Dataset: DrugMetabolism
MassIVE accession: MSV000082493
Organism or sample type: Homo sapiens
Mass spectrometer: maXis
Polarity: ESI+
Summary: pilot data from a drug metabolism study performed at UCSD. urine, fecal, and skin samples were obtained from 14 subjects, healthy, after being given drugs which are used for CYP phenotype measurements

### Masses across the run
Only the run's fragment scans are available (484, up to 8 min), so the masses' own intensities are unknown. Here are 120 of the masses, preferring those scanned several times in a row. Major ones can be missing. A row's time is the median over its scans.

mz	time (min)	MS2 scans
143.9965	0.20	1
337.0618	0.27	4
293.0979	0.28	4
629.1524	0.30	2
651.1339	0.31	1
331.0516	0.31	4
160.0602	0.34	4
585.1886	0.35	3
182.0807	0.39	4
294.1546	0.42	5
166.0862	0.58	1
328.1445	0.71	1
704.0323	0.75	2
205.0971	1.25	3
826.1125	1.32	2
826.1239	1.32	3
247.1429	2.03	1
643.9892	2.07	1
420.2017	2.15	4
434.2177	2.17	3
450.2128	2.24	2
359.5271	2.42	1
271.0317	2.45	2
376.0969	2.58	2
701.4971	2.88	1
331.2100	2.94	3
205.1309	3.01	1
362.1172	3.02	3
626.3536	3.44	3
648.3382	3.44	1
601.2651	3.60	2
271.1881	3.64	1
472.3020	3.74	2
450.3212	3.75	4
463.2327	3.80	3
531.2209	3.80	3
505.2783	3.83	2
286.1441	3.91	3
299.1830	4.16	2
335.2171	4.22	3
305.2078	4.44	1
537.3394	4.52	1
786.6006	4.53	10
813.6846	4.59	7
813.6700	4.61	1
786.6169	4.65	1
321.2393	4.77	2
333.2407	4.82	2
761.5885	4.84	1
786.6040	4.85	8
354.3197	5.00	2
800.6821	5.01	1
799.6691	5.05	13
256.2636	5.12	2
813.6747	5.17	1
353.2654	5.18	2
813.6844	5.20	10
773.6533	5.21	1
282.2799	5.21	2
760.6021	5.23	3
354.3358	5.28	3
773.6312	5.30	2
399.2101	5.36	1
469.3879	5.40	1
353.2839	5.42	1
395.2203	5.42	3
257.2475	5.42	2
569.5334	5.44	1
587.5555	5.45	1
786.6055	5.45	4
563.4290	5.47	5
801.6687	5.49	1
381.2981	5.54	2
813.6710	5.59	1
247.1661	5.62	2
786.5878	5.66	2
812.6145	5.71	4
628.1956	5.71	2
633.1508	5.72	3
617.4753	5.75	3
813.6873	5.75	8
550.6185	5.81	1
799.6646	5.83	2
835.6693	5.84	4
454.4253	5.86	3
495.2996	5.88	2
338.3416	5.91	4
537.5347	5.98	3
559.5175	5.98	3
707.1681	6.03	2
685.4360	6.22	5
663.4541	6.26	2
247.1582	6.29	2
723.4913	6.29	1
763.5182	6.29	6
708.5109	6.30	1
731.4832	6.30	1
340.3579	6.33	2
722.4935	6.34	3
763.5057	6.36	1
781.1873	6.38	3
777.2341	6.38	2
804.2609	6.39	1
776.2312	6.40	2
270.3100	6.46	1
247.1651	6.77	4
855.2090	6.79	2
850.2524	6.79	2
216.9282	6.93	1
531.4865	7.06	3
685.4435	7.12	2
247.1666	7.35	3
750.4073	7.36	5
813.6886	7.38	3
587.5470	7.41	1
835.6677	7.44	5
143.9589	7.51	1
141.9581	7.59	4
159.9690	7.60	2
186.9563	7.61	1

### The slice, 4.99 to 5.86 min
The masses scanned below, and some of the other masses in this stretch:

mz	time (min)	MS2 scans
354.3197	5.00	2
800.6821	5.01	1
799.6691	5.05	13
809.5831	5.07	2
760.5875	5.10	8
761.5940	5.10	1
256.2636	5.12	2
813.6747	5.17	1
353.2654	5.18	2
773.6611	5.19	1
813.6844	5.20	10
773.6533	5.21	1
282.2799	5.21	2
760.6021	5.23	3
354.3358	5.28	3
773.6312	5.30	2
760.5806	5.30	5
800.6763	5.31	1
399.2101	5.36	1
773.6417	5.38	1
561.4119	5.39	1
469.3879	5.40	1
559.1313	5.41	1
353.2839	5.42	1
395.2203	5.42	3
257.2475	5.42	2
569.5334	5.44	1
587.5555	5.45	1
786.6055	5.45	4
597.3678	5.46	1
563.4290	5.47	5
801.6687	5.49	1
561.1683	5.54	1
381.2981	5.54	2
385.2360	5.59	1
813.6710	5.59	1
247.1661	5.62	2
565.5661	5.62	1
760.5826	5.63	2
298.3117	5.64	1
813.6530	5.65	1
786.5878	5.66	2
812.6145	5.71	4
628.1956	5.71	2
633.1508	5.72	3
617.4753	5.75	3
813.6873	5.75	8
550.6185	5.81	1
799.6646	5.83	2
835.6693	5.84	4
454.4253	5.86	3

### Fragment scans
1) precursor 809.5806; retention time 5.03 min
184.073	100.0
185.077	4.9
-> Ion formula probably C45H82N2O8P+. A better scan would help confirm this.
Peaks:
- 184.073: C5H15NO4P+

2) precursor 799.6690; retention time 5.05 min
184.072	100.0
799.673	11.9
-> [M+H]+ of SM 41:2;O2, C46H91N2O6P (rule-based lipid annotation).
Peaks:
- 184.072: C5H15NO4P+
- 799.673: C46H92N2O6P+ (precursor)

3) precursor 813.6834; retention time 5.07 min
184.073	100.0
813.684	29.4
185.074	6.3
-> SM 42:2;O2, C47H93N2O6P, [M+H]+; sphingomyelin by its class-specific fragments.
Peaks:
- 184.073: C5H15NO4P+
- 813.684: C47H94N2O6P+ (precursor)

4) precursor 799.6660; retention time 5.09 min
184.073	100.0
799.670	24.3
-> Level 3: SM 41:2;O2 | C46H91N2O6P | [M+H]+.

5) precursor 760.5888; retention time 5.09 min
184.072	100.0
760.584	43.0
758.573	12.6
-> PC 34:1, C42H82NO8P, [M+H]+; phosphatidylcholine by its class-specific fragments.
Peaks:
- 184.072: C5H15NO4P+
- 760.584: C42H83NO8P+ (precursor)

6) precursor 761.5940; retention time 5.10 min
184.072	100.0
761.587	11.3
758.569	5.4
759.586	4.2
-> A weak lead: SM 40:5;O2, C45H83N2O6P, [M+H-H2O]+.
Peaks:
- 184.072: C5H15NO4P+
- 761.587: C45H82N2O5P+ (precursor)

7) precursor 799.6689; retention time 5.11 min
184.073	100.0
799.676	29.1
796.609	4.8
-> Level 3: SM 41:2;O2 | C46H91N2O6P | [M+H]+.

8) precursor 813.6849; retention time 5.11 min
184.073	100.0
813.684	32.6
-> [M+H]+ of SM 42:2;O2, C47H93N2O6P (rule-based lipid annotation).

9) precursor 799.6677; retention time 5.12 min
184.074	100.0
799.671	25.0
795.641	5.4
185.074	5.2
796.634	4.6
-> SM 41:2;O2, C46H91N2O6P, [M+H]+; sphingomyelin by its class-specific fragments. Sum composition; the individual chains are not resolved.

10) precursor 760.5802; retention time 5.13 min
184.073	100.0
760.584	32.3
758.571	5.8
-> phosphatidylcholine; PC 34:1; C42H82NO8P; [M+H]+.

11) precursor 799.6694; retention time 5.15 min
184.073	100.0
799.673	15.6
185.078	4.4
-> SM 41:2;O2, C46H91N2O6P, [M+H]+; sphingomyelin by its class-specific fragments.

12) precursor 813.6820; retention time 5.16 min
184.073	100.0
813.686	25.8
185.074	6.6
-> Fragments are those of a sphingomyelin. Mass fits SM 42:2;O2, C47H93N2O6P, as [M+H]+.
Peaks:
- 184.073: C5H15NO4P+

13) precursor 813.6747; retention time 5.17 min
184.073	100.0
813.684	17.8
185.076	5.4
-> [M+H]+ of SM 42:2;O2, C47H93N2O6P.

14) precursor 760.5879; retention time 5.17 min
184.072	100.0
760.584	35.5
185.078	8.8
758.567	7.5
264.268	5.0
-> [M+H]+ of PC 34:1, C42H82NO8P (rule-based lipid annotation). Sum composition; the individual chains are not resolved.
Peaks:
- 184.072: C5H15NO4P+
- 264.268: C18H34N+
- 760.584: C42H83NO8P+ (precursor)

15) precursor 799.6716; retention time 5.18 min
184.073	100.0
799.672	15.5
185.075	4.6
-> Fragments are those of a sphingomyelin. Mass fits SM 41:2;O2, C46H91N2O6P, as [M+H]+. Only the total of carbons and double bonds is known.
Peaks:
- 184.073: C5H15NO4P+
- 799.672: C46H92N2O6P+ (precursor)

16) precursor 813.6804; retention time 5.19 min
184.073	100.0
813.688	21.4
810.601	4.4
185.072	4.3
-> Fragments are those of a sphingomyelin. Mass fits SM 42:2;O2, C47H93N2O6P, as [M+H]+.
Peaks:
- 184.073: C5H15NO4P+
- 813.688: C47H94N2O6P+ (precursor)

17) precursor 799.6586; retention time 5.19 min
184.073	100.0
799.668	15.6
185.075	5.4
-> Ion C46H92N2O6P+, likely [M+H]+ of C46H91N2O6P; structure open. A better scan would help confirm this.

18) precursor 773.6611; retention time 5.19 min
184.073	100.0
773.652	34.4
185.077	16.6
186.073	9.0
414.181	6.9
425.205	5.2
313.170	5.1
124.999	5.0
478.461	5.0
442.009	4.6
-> A weak lead: SM 39:1;O2, C44H89N2O6P, [M+H]+. A better scan would help confirm this.
Peaks:
- 478.461: C31H60NO2+
- 773.652: C44H90N2O6P+ (precursor)

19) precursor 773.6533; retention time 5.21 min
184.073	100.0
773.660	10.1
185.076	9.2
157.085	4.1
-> [M+H]+ of SM 39:1;O2, C44H89N2O6P (rule-based lipid annotation).
Peaks:
- 157.085: C8H13O3+

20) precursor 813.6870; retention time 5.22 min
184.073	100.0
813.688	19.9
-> sphingomyelin; SM 42:2;O2; C47H93N2O6P; [M+H]+.

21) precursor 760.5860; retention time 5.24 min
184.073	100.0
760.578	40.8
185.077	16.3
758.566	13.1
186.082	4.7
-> phosphatidylcholine; PC 34:1; C42H82NO8P; [M+H]+.
Peaks:
- 184.073: C5H15NO4P+
- 760.578: C42H83NO8P+ (precursor)

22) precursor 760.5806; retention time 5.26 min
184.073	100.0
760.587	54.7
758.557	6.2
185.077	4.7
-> Fragments are those of a phosphatidylcholine. Mass fits PC 34:1, C42H82NO8P, as [M+H]+. Only the total of carbons and double bonds is known.
Peaks:
- 184.073: C5H15NO4P+
- 760.587: C42H83NO8P+ (precursor)

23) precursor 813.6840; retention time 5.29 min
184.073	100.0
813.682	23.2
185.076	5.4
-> Level 3: SM 42:2;O2 | C47H93N2O6P | [M+H]+.
Peaks:
- 184.073: C5H15NO4P+
- 813.682: C47H94N2O6P+ (precursor)

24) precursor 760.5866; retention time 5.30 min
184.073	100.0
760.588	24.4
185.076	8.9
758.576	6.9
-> Level 3: PC 34:1 | C42H82NO8P | [M+H]+.
Peaks:
- 184.073: C5H15NO4P+
- 760.588: C42H83NO8P+ (precursor)

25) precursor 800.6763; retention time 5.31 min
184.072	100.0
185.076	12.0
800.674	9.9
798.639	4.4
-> A weak lead: SM 41:2;O2, C46H91N2O6P, [M+H]+. The selected precursor is its M+1 isotope peak.

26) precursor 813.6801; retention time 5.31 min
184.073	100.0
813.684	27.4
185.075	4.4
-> SM 42:2;O2, C47H93N2O6P, [M+H]+; sphingomyelin by its class-specific fragments.

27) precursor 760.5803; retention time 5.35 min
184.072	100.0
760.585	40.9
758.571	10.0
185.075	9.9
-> [M+H]+ of PC 34:1, C42H82NO8P (rule-based lipid annotation).
Peaks:
- 184.072: C5H15NO4P+
- 760.585: C42H83NO8P+ (precursor)

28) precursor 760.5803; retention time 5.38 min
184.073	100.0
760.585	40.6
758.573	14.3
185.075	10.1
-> [M+H]+ of PC 34:1, C42H82NO8P (rule-based lipid annotation).

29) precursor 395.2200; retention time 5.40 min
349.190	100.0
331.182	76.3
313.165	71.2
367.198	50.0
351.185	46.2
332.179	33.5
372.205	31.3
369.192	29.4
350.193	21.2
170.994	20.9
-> Reads as iron adduct ion (FeC17H38N3O2Na+).

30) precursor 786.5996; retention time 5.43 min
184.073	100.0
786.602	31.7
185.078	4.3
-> Ion formula C44H85NO8P+; adduct and structure open. Class: Glycerophospholipids.

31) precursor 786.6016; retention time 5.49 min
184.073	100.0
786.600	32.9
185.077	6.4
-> Ion formula C44H85NO8P+; adduct and structure open. Class: Glycerophospholipids.

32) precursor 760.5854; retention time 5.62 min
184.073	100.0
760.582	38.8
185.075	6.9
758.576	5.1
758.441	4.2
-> PC 34:1, C42H82NO8P, [M+H]+; phosphatidylcholine by its class-specific fragments.
Peaks:
- 184.073: C5H15NO4P+
- 760.582: C42H83NO8P+ (precursor)

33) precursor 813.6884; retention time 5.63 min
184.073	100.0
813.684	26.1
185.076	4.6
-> sphingomyelin; SM 42:2;O2; C47H93N2O6P; [M+H]+.

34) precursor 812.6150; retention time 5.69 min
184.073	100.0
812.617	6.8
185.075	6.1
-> Level 3: PC 38:3 | C46H86NO8P | [M+H]+.
Peaks:
- 184.073: C5H15NO4P+
- 812.617: C46H87NO8P+ (precursor)

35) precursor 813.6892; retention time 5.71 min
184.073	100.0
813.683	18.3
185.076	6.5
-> [M+H]+ of SM 42:2;O2, C47H93N2O6P.

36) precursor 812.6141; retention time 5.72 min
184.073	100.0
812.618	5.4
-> phosphatidylcholine; PC 38:3; C46H86NO8P; [M+H]+.

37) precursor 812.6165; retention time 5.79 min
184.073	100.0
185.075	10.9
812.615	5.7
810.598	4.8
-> PC 38:3, C46H86NO8P, [M+H]+; phosphatidylcholine by its class-specific fragments.
Peaks:
- 184.073: C5H15NO4P+
- 812.615: C46H87NO8P+ (precursor)

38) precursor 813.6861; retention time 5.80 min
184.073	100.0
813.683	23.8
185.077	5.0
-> sphingomyelin; SM 42:2;O2; C47H93N2O6P; [M+H]+.

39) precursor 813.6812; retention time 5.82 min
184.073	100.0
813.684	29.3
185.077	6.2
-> [M+H]+ of SM 42:2;O2, C47H93N2O6P (rule-based lipid annotation).

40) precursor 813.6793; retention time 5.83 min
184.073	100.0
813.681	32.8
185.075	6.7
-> Fragments are those of a sphingomyelin. Mass fits SM 42:2;O2, C47H93N2O6P, as [M+H]+.

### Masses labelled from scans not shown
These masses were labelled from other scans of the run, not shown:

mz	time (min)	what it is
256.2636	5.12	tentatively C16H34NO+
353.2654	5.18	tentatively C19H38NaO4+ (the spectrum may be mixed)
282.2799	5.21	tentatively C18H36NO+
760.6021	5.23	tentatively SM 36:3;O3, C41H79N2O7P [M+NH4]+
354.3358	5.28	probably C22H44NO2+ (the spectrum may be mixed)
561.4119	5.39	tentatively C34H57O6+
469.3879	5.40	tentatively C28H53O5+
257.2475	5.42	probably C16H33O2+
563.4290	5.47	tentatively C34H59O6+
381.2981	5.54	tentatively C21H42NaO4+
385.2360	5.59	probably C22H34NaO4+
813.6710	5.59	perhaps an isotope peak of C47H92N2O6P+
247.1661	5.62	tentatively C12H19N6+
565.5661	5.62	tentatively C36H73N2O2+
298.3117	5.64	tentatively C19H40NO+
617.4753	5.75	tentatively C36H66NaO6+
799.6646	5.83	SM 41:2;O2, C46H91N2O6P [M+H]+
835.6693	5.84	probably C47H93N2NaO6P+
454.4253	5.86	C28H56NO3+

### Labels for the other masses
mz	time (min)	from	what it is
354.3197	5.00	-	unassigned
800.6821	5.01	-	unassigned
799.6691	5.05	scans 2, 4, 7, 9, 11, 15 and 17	SM 41:2;O2, C46H91N2O6P [M+H]+
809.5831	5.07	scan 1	tentatively C45H82N2O8P+
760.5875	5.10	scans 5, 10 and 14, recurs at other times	PC 34:1, C42H82NO8P [M+H]+ (perhaps background, or a peak's tail)
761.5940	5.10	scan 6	tentatively SM 40:5;O2, C45H83N2O6P [M+H-H2O]+
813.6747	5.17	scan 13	SM 42:2;O2, C47H93N2O6P [M+H]+
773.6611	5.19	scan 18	tentatively SM 39:1;O2, C44H89N2O6P [M+H]+
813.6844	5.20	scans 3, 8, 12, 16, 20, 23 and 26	SM 42:2;O2, C47H93N2O6P [M+H]+
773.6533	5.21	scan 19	SM 39:1;O2, C44H89N2O6P [M+H]+
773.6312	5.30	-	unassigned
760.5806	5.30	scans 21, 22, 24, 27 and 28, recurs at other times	PC 34:1, C42H82NO8P [M+H]+ (perhaps background, or a peak's tail)
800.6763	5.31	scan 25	perhaps an isotope peak of C46H92N2O6P+
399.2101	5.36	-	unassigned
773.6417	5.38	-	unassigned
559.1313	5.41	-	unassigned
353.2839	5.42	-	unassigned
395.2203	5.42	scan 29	probably an iron adduct ion
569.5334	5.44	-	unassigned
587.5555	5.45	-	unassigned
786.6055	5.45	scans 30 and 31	C44H85NO8P+
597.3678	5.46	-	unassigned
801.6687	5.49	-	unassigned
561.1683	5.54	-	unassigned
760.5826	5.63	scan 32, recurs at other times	PC 34:1, C42H82NO8P [M+H]+ (perhaps background, or a peak's tail)
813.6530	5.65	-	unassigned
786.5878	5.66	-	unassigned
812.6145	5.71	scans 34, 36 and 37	PC 38:3, C46H86NO8P [M+H]+
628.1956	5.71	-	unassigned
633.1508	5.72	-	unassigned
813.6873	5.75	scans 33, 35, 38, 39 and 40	SM 42:2;O2, C47H93N2O6P [M+H]+
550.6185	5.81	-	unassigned